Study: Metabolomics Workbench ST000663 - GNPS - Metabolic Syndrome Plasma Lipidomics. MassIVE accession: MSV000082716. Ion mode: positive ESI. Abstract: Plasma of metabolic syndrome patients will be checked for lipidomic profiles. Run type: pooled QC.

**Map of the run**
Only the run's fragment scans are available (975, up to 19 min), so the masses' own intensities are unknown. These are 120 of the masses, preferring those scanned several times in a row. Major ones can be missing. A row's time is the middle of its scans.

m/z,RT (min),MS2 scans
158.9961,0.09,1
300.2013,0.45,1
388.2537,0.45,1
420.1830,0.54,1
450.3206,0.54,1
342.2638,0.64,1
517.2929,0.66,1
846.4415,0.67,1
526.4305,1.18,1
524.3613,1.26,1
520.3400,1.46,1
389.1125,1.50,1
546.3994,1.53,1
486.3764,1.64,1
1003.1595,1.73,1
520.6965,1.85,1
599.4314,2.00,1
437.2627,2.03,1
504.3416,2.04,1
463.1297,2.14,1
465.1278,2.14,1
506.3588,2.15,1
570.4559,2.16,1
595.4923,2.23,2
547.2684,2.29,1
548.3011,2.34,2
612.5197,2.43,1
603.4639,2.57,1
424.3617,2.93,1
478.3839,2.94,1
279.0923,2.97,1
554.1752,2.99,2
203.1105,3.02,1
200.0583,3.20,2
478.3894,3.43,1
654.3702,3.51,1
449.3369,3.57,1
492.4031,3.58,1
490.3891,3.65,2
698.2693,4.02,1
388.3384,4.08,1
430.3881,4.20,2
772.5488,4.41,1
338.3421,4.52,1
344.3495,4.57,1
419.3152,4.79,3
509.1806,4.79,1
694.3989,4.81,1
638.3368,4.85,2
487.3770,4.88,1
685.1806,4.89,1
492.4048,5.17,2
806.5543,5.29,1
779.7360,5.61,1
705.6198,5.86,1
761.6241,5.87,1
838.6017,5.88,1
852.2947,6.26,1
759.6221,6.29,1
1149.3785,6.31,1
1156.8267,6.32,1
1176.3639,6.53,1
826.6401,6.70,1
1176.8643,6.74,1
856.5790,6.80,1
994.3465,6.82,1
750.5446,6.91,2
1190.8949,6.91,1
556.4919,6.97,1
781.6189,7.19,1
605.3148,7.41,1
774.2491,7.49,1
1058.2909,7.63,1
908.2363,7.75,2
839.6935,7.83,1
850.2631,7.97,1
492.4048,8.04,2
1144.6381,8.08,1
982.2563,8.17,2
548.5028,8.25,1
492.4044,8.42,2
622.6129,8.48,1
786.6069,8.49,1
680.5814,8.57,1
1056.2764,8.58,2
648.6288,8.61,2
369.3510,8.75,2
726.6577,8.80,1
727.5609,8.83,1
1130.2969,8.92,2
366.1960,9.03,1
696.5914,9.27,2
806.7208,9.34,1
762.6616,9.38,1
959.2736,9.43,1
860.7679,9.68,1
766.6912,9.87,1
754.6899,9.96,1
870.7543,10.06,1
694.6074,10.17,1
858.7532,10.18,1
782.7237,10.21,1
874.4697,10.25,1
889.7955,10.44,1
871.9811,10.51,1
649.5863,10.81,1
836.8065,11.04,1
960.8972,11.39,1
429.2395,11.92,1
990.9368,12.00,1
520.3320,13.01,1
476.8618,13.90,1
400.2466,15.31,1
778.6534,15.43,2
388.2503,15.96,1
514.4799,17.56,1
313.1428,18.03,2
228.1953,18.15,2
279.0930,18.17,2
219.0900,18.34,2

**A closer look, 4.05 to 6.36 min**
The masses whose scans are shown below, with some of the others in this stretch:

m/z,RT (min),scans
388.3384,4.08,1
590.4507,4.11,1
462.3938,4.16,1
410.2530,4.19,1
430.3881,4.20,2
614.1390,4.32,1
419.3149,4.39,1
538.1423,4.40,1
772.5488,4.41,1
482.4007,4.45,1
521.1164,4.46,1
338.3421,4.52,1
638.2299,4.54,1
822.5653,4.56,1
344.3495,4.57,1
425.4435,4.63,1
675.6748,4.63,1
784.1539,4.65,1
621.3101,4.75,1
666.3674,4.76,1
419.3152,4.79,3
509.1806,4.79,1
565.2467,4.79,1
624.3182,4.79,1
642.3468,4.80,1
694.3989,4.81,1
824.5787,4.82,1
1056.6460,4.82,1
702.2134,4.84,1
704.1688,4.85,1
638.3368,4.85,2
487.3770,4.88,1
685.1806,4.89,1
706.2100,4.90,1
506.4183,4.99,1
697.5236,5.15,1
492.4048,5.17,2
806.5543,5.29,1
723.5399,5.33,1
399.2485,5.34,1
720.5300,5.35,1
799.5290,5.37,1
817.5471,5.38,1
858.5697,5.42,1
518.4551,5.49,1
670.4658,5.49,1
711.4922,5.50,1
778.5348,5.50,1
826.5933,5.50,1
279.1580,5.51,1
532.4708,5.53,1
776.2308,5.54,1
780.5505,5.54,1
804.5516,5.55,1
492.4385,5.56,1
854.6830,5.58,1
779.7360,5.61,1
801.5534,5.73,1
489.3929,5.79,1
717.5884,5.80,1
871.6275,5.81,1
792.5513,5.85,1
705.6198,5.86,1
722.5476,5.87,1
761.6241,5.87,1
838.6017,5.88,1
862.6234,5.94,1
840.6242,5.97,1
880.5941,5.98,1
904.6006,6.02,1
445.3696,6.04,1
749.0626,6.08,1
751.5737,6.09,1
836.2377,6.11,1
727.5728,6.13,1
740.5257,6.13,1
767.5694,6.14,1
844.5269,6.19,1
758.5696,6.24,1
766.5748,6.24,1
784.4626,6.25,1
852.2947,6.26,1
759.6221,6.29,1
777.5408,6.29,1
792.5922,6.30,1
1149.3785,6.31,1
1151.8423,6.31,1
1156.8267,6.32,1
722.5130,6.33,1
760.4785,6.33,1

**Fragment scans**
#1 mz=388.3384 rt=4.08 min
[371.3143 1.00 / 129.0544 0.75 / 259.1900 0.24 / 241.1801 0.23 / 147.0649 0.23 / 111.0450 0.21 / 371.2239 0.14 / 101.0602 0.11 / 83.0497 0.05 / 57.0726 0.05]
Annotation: Tentative composition C22H46NO4+. Estimated probability 0.79.
Possible structures for C22H42O4 [M+NH4]+ (probability): Di(2-ethylhexyl) adipate, CCCCC(CC)COC(=O)CCCCC(=O)OCC(CC)CCCC (20%) | Dioctyl adipate, CCCCCCCCOC(=O)CCCCC(=O)OCCCCCCCC (8%) | other (72%)
Peak formulas, by exact mass: m/z 83.0497 C5H7O+ | m/z 101.0602 C5H9O2+ | m/z 111.0450 C6H7O2+ | m/z 129.0544 C6H9O3+ | m/z 147.0649 C6H11O4+ | m/z 259.1900 C14H27O4+ | m/z 371.3143 C22H43O4+ loss of NH3

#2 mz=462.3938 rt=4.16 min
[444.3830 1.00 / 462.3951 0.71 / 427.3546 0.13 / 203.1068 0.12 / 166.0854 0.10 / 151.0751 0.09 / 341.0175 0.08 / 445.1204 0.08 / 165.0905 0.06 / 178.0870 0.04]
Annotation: Tentative composition C29H52NO3+. Estimated probability 0.67.
Peak formulas, by exact mass: m/z 151.0751 C9H11O2+ | m/z 165.0905 C10H13O2+ | m/z 166.0854 C9H12NO2+ | m/z 178.0870 C10H12NO2+ | m/z 203.1068 C13H15O2+ | m/z 427.3546 C29H47O2+ loss of H2O + NH3 | m/z 444.3830 C29H50NO2+ loss of H2O | m/z 462.3951 C29H52NO3+ precursor

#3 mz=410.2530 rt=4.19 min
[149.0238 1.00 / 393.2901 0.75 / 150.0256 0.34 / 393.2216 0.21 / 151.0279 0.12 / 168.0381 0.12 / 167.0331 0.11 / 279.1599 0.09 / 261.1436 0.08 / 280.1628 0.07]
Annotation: Tentative composition C22H36NO6+.

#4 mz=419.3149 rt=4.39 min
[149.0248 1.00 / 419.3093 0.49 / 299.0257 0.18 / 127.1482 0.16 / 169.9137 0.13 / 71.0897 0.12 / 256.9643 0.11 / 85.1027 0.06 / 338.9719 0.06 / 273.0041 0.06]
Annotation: The ion is C26H43O4+. This scan alone may not settle the call. Some main peaks are unassigned, so the spectrum may be mixed.

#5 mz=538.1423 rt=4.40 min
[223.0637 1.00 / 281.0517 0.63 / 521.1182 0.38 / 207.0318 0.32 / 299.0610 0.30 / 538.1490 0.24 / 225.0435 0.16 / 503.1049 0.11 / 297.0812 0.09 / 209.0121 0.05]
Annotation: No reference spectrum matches. No confident formula. Neutral losses: NH3 to 521.1182, H2O + NH3 to 503.1049.

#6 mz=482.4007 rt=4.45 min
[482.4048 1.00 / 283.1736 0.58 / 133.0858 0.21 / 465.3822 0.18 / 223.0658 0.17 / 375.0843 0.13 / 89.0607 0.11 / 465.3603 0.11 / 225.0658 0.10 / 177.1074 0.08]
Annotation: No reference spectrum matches. No confident formula. Low-mass fragments fit 89.0607 C4H9O2+. Often a marker: 89.0607 (polyethylene glycol unit); isomers are possible.

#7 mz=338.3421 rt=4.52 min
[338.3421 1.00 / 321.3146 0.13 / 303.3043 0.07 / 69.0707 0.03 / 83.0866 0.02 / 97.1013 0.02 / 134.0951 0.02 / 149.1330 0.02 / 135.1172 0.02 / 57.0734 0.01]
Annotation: The ion is C22H44NO+. Estimated probability 1.00. Class: Fatty Acyls.
Peak formulas, by exact mass: m/z 69.0707 C5H9+ | m/z 83.0866 C6H11+ | m/z 97.1013 C7H13+ | m/z 135.1172 C10H15+ | m/z 149.1330 C11H17+ | m/z 303.3043 C22H39+ loss of H2O + NH3 | m/z 321.3146 C22H41O+ loss of NH3 | m/z 338.3421 C22H44NO+ precursor

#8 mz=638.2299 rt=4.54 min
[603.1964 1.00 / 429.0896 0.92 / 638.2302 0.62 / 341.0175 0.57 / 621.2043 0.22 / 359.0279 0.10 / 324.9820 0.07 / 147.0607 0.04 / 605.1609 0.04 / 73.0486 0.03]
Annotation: Likely siloxane background ion. Estimated probability 0.95.

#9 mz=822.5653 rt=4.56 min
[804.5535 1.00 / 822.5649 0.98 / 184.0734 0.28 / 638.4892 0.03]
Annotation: Probably PC 38:6;O, C46H80NO9P, as [M+H]+. Estimated probability 0.83.
Peak formulas, by exact mass: m/z 184.0734 C5H15NO4P+ | m/z 804.5535 C46H79NO8P+ loss of H2O | m/z 822.5649 C46H81NO9P+ precursor

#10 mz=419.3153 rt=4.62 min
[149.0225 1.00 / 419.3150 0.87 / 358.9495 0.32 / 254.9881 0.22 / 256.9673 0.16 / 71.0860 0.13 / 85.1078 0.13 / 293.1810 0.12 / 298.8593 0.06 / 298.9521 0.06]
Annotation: The ion is C26H43O4+. Estimated probability 0.99. Class: Benzene and substituted derivatives.
Possible structures for C26H42O4 [M+H]+ (probability): bis(4,6-dimethylheptyl) benzene-1,2-dicarboxylate, CC(C)CC(C)CCCOC(=O)c1ccccc1C(=O)OCCCC(C)CC(C)C (11%) | Diisononyl phthalate, CC(C)CCCCCCOC(=O)c1ccccc1C(=O)OCCCCCCC(C)C (5%) | Octyl decyl phthalate, CCCCCCCCCCOC(=O)c1ccccc1C(=O)OCCCCCCCC (4%) | CCCCCCCCCOC(=O)c1ccccc1C(=O)OCCC(C)CC(C)(C)C (4%) | Dinonyl phthalate, CCCCCCCCCOC(=O)c1ccccc1C(=O)OCCCCCCCCC (4%) | other (72%)
Peak formulas, by exact mass: m/z 71.0860 C5H11+ | m/z 149.0225 C8H5O3+ | m/z 419.3150 C26H43O4+ precursor

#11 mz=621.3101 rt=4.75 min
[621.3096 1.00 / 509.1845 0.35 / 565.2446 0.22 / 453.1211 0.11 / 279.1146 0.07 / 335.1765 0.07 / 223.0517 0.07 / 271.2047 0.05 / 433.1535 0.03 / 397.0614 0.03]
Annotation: Ion C33H51O7P2+, likely [M+H]+ of C33H50O7P2; structure open. Estimated probability 0.94. Class: Benzene and substituted derivatives.
Peak formulas, by exact mass: m/z 223.0517 C11H12O3P+ | m/z 271.2047 C19H27O+ | m/z 279.1146 C15H20O3P+ | m/z 397.0614 C17H19O7P2+ | m/z 433.1535 C19H31O7P2+ | m/z 453.1211 C21H27O7P2+ | m/z 509.1845 C25H35O7P2+ | m/z 565.2446 C29H43O7P2+ loss of C4H8 | m/z 621.3096 C33H51O7P2+ precursor

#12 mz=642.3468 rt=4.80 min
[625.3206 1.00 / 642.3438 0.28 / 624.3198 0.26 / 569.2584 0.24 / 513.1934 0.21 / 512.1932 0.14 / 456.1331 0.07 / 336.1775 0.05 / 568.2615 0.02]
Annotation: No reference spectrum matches. Ranked ion formulas (unconfirmed): C38H48F3KN3+, score 0.09; C36H48F3N3O2P+, score 0.09. Neutral losses: NH3 to 625.3206.

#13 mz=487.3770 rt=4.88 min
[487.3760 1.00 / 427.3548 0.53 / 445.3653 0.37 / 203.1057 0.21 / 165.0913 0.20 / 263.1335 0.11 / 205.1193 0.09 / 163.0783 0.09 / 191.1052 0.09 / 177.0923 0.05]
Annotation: The ion is C31H51O4+. Estimated probability 1.00. Class: Prenol lipids.
Peak formulas, by exact mass: m/z 165.0913 C10H13O2+ | m/z 177.0923 C11H13O2+ | m/z 203.1057 C13H15O2+ | m/z 427.3548 C29H47O2+ loss of C2H4O2 | m/z 445.3653 C29H49O3+ loss of C2H2O | m/z 487.3760 C31H51O4+ precursor

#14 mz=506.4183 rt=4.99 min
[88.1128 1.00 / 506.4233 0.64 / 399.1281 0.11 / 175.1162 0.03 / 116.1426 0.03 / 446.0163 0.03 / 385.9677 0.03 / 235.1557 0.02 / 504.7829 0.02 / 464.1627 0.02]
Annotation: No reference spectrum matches. Ranked ion formulas (unconfirmed): C31H56NO4+, score 0.29. Low-mass fragments fit 88.1128 C5H14N+.

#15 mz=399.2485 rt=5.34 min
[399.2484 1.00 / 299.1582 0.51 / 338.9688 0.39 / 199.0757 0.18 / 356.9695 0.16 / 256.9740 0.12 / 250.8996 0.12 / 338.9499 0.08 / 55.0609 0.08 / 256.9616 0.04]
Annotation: Tentative composition C18H40O7P+. This scan alone may not settle the call.

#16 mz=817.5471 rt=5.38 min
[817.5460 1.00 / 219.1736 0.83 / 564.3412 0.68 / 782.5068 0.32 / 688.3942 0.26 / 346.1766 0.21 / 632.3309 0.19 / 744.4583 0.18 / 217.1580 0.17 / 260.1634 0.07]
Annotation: Ion C48H73N4O7+, likely [M+NH4]+ of C48H69N3O7; structure open. Estimated probability 0.74. Class: Benzene and substituted derivatives.
Possible structures for C48H69N3O7 [M+NH4]+ (probability): CC(C)(C)c1cc(Cn2c(=O)n(Cc3cc(C(C)(C)C)c(O)c(C(C)(C)C)c3)c(=O)n(C(O)c3cc(C(C)(C)C)c(O)c(C(C)(C)C)c3)c2=O)cc(C(C)(C)C)c1O (in silico) (12%) | CC(C)(C)c1cc(Cn2c(=O)n(Cc3cc(C(C)(C)C)c(O)c(C(C)(C)C)c3)c(=O)n(Cc3cc(C(C)(C)C)c(O)c(C(C)(C)CO)c3)c2=O)cc(C(C)(C)C)c1O (in silico) (4%) | other (84%)
Peak formulas, by exact mass: m/z 217.1580 C15H21O+ | m/z 219.1736 C15H23O+ | m/z 346.1766 C18H24N3O4+ | m/z 564.3412 C33H46N3O5+ | m/z 632.3309 C36H46N3O7+ | m/z 688.3942 C40H54N3O7+ | m/z 744.4583 C44H62N3O7+ loss of C4H11N | m/z 782.5068 C48H68N3O6+ loss of H2O + NH3 | m/z 817.5460 C48H73N4O7+ precursor

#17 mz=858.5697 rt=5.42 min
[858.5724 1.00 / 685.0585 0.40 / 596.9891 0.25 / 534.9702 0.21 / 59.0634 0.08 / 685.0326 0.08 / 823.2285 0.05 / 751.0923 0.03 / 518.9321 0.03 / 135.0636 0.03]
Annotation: Tentative composition C50H76N5O7+. Another ion of the same compound would help confirm this.

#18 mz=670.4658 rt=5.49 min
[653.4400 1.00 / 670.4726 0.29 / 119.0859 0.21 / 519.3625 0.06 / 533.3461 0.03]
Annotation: Ion C40H64NO7+, likely [M+NH4]+ of C40H60O7; structure open. Estimated probability 0.78.
Peak formulas, by exact mass: m/z 119.0859 C9H11+ | m/z 653.4400 C40H61O7+ loss of NH3 | m/z 670.4726 C40H64NO7+ precursor

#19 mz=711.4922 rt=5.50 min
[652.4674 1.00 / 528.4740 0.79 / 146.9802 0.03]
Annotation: Tentative composition C42H67N2O7+. Another ion of the same compound would help confirm this. Estimated probability 0.78.
Peak formulas, by exact mass: m/z 652.4674 C41H64O6+•

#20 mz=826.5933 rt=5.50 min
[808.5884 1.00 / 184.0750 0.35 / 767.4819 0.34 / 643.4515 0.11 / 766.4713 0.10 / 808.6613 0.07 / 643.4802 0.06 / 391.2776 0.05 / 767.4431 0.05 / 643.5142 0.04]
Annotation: A weak lead: PC 38:4;O, C46H84NO9P, [M+H]+. This scan alone may not settle the call. Estimated probability 0.66.
Peak formulas, by exact mass: m/z 184.0750 C12H10NO+ | m/z 808.5884 C46H83NO8P+ loss of H2O

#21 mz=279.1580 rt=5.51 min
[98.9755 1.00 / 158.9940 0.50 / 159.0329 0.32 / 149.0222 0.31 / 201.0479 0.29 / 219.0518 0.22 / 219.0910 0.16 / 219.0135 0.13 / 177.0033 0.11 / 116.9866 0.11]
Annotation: Likely calcium adduct ion: CaC10H27N2O4+. Estimated probability 0.73.

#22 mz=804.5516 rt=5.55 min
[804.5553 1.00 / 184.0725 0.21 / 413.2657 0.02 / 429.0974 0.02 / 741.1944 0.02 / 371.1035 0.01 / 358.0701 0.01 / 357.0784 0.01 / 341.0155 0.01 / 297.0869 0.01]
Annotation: Lipid: PC 38:7 (C46H78NO8P, [M+H]+).
Peak formulas, by exact mass: m/z 184.0725 C5H15NO4P+ | m/z 297.0869 C14H18O5P+ | m/z 371.1035 C20H20O5P+ | m/z 413.2657 C19H42O7P+ | m/z 804.5553 C46H79NO8P+ precursor

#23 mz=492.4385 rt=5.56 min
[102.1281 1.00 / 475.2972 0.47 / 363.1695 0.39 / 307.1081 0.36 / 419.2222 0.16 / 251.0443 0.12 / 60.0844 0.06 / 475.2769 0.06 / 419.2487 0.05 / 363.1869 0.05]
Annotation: Tentative composition C31H58NO3+. This scan alone may not settle the call. Some main peaks are unassigned, so the spectrum may be mixed.

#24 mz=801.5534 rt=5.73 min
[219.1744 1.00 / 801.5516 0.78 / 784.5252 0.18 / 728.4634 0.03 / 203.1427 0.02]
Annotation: [M+NH4]+ of C48H69N3O6; best candidate, uncertain: Irganox 3114, CC(C)(C)c1cc(Cn2c(=O)n(Cc3cc(C(C)(C)C)c(O)c(C(C)(C)C)c3)c(=O)n(Cc3cc(C(C)(C)C)c(O)c(C(C)(C)C)c3)c2=O)cc(C(C)(C)C)c1O. Estimated probability 0.65. Class: Benzene and substituted derivatives.
Possible structures for C48H69N3O6 [M+NH4]+ (probability): Irganox 3114, CC(C)(C)c1cc(Cn2c(=O)n(Cc3cc(C(C)(C)C)c(O)c(C(C)(C)C)c3)c(=O)n(Cc3cc(C(C)(C)C)c(O)c(C(C)(C)C)c3)c2=O)cc(C(C)(C)C)c1O (65%) | other (35%)
Peak formulas, by exact mass: m/z 219.1744 C15H23O+ | m/z 784.5252 C48H70N3O6+ loss of NH3 | m/z 801.5516 C48H73N4O6+ precursor

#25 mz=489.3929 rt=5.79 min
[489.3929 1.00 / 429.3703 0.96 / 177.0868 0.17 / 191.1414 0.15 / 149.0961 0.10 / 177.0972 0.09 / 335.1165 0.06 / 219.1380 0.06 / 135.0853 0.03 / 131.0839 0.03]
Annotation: The ion is C31H53O4+. This scan alone may not settle the call. Estimated probability 0.96.
Peak formulas, by exact mass: m/z 149.0961 C10H13O+ | m/z 219.1380 C14H19O2+ | m/z 429.3703 C29H49O2+ loss of C2H4O2 | m/z 489.3929 C31H53O4+ precursor

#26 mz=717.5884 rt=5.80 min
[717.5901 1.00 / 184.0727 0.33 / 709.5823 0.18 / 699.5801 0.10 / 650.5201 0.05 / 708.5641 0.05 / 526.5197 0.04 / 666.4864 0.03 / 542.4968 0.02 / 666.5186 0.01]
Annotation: sphingomyelin; SM 35:1;O2; C40H81N2O6P; [M+H]+.
Peak formulas, by exact mass: m/z 184.0727 C5H15NO4P+ | m/z 526.5197 C33H68NO3+ | m/z 699.5801 C40H80N2O5P+ loss of H2O | m/z 717.5901 C40H82N2O6P+ precursor

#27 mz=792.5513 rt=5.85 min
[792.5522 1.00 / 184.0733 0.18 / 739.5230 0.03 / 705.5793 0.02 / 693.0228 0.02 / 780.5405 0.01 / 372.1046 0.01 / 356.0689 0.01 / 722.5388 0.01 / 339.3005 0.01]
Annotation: Tentative composition C45H79NO8P+. Estimated probability 0.76. Class: Glycerophospholipids.
Peak formulas, by exact mass: m/z 184.0733 C5H15NO4P+ | m/z 739.5230 C42H76O8P+ loss of C3H3N | m/z 792.5522 C45H79NO8P+ precursor

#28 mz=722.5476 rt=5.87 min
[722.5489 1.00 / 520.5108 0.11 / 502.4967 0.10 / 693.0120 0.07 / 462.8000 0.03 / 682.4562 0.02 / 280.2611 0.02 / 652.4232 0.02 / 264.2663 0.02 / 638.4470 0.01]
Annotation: Tentative composition C40H78NNaO6P+. Another ion of the same compound would help confirm this. Estimated probability 0.69.
Peak formulas, by exact mass: m/z 264.2663 C16H35NNa+ | m/z 280.2611 C16H35NNaO+ | m/z 520.5108 C34H66NO2+ | m/z 722.5489 C40H78NNaO6P+ precursor

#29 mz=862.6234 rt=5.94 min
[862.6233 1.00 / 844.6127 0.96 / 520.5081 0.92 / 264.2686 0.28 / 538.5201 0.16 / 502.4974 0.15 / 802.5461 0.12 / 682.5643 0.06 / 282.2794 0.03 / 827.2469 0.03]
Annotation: A weak lead: Hex2Cer 34:1;O2, C46H87NO13, [M+H]+. Estimated probability 0.67.
Peak formulas, by exact mass: m/z 264.2686 C18H34N+ | m/z 502.4974 C34H64NO+ | m/z 520.5081 C34H66NO2+ | m/z 538.5201 C34H68NO3+ | m/z 682.5643 C40H76NO7+ | m/z 802.5461 C43H78O13+• | m/z 844.6127 C46H86NO12+ loss of H2O | m/z 862.6233 C46H88NO13+ precursor

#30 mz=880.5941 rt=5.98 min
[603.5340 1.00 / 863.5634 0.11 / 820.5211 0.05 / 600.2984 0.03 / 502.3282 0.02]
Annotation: Lipid: PI 36:2 (C45H83O13P, [M+NH4]+).
Peak formulas, by exact mass: m/z 603.5340 C39H71O4+ | m/z 863.5634 C45H84O13P+ loss of NH3

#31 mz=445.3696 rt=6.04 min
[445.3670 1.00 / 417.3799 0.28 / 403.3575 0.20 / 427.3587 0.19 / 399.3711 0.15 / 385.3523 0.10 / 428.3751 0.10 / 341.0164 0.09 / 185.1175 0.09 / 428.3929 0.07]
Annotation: The ion is C29H49O3+. This scan alone may not settle the call.

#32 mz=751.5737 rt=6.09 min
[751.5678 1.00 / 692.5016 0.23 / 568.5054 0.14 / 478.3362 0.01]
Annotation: Ion C41H81N2NaO6P+, likely [M+Na]+ of C41H81N2O6P; structure open. Estimated probability 0.96. Class: Sphingolipids.
Peak formulas, by exact mass: m/z 568.5054 C36H67NNaO2+ | m/z 692.5016 C38H72NNaO6P+ loss of C3H9N | m/z 751.5678 C41H81N2NaO6P+ precursor

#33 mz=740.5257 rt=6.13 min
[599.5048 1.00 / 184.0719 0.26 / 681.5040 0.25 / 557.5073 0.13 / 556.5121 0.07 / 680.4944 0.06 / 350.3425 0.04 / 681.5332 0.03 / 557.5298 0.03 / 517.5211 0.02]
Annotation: The ion is C41H75NO8P+. Estimated probability 0.99. Class: Glycerophospholipids.
Peak formulas, by exact mass: m/z 350.3425 C23H44NO+ | m/z 556.5121 C37H66NO2+ | m/z 557.5073 C34H70O3P+ | m/z 599.5048 C39H67O4+

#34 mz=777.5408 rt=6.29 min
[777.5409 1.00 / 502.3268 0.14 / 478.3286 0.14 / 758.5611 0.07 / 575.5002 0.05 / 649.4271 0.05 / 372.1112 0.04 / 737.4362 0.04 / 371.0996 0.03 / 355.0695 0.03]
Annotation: A weak lead: PS 34:2, C40H74NO10P, [M+NH4]+. This scan alone may not settle the call. Estimated probability 0.57.
Peak formulas, by exact mass: m/z 478.3286 C24H49NO6P+ | m/z 649.4271 C37H62O7P+ | m/z 777.5409 C40H78N2O10P+ precursor

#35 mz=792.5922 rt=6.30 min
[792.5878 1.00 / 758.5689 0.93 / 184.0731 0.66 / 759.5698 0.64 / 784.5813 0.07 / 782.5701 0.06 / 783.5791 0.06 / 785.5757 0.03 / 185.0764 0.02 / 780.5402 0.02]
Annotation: ether phosphatidylcholine; PC O-38:6; C46H82NO7P; [M+H]+. Only the total of carbons and double bonds is known.
Peak formulas, by exact mass: m/z 184.0731 C5H15NO4P+ | m/z 792.5878 C46H83NO7P+ precursor

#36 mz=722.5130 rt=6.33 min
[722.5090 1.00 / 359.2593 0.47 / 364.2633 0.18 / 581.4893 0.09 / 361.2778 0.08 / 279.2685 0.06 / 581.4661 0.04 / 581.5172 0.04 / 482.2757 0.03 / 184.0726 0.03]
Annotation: The ion is C41H73NO7P+. Estimated probability 1.00. Class: Glycerophospholipids.
Peak formulas, by exact mass: m/z 184.0726 C5H15NO4P+ | m/z 279.2685 C19H35O+ | m/z 359.2593 C23H35O3+ | m/z 361.2778 C26H35N+• | m/z 722.5090 C41H73NO7P+ precursor

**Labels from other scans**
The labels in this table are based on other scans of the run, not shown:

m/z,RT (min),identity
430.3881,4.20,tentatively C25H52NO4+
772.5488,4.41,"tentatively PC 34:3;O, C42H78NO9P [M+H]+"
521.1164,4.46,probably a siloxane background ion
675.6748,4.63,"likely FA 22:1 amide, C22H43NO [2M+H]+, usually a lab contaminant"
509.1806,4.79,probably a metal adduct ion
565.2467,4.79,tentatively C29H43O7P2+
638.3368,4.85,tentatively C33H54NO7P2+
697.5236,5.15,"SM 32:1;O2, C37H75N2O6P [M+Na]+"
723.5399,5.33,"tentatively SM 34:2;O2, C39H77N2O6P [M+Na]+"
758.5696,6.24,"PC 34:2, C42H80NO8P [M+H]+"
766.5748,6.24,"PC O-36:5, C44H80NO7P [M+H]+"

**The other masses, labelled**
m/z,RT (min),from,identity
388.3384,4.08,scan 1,tentatively C22H46NO4+
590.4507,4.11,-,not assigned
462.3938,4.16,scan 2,tentatively C29H52NO3+
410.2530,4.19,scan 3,tentatively C22H36NO6+
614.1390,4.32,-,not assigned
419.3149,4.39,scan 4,probably C26H43O4+ (the spectrum may be mixed)
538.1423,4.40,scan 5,not assigned
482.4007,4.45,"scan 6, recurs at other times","not assigned (perhaps background, or a peak's tail)"
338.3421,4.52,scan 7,C22H44NO+
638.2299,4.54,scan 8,probably a siloxane background ion
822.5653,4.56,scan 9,"likely PC 38:6;O, C46H80NO9P [M+H]+"
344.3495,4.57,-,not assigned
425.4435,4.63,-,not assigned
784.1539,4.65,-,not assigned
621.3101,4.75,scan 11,probably C33H50O7P2 [M+H]+
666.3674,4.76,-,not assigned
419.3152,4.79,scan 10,C26H43O4+
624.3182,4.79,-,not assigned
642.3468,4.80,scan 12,not assigned
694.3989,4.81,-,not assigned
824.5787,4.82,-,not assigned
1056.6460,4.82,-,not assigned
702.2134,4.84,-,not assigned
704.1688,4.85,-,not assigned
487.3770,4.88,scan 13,C31H51O4+
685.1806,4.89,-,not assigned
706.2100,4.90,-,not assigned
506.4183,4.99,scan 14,not assigned
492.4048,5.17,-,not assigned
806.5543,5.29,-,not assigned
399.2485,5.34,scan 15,tentatively C18H40O7P+
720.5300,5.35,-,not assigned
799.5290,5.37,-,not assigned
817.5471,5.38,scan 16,probably C48H69N3O7 [M+NH4]+
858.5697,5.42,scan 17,tentatively C50H76N5O7+
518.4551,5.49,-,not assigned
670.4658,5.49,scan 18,probably C40H60O7 [M+NH4]+
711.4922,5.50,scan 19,tentatively C42H67N2O7+
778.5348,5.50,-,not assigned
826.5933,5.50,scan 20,"tentatively PC 38:4;O, C46H84NO9P [M+H]+"
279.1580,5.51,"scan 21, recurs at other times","probably a calcium adduct ion (perhaps background, or a peak's tail)"
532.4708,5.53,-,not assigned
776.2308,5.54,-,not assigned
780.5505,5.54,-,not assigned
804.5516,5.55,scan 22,"PC 38:7, C46H78NO8P [M+H]+"
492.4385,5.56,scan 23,tentatively C31H58NO3+ (the spectrum may be mixed)
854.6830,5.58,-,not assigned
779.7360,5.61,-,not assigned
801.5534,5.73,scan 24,"tentatively Irganox 3114, C48H69N3O6 [M+NH4]+, usually a lab contaminant"
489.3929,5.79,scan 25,probably C31H53O4+
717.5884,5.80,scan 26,"SM 35:1;O2, C40H81N2O6P [M+H]+"
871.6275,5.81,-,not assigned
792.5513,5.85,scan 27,tentatively C45H79NO8P+
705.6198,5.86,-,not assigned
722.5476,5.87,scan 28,tentatively C40H78NNaO6P+
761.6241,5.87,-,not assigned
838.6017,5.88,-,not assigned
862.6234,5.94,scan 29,"tentatively Hex2Cer 34:1;O2, C46H87NO13 [M+H]+"
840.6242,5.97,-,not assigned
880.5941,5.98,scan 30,"PI 36:2, C45H83O13P [M+NH4]+"
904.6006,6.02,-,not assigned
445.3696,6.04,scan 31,probably C29H49O3+
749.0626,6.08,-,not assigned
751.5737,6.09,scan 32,probably C41H81N2O6P [M+Na]+
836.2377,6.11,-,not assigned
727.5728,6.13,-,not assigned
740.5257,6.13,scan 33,C41H75NO8P+
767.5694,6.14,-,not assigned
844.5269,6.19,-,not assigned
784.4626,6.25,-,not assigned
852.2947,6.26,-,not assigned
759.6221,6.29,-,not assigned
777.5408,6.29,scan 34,"tentatively PS 34:2, C40H74NO10P [M+NH4]+"
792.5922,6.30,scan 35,"PC O-38:6, C46H82NO7P [M+H]+"
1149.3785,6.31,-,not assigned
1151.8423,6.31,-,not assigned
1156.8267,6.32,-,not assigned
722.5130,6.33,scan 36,C41H73NO7P+
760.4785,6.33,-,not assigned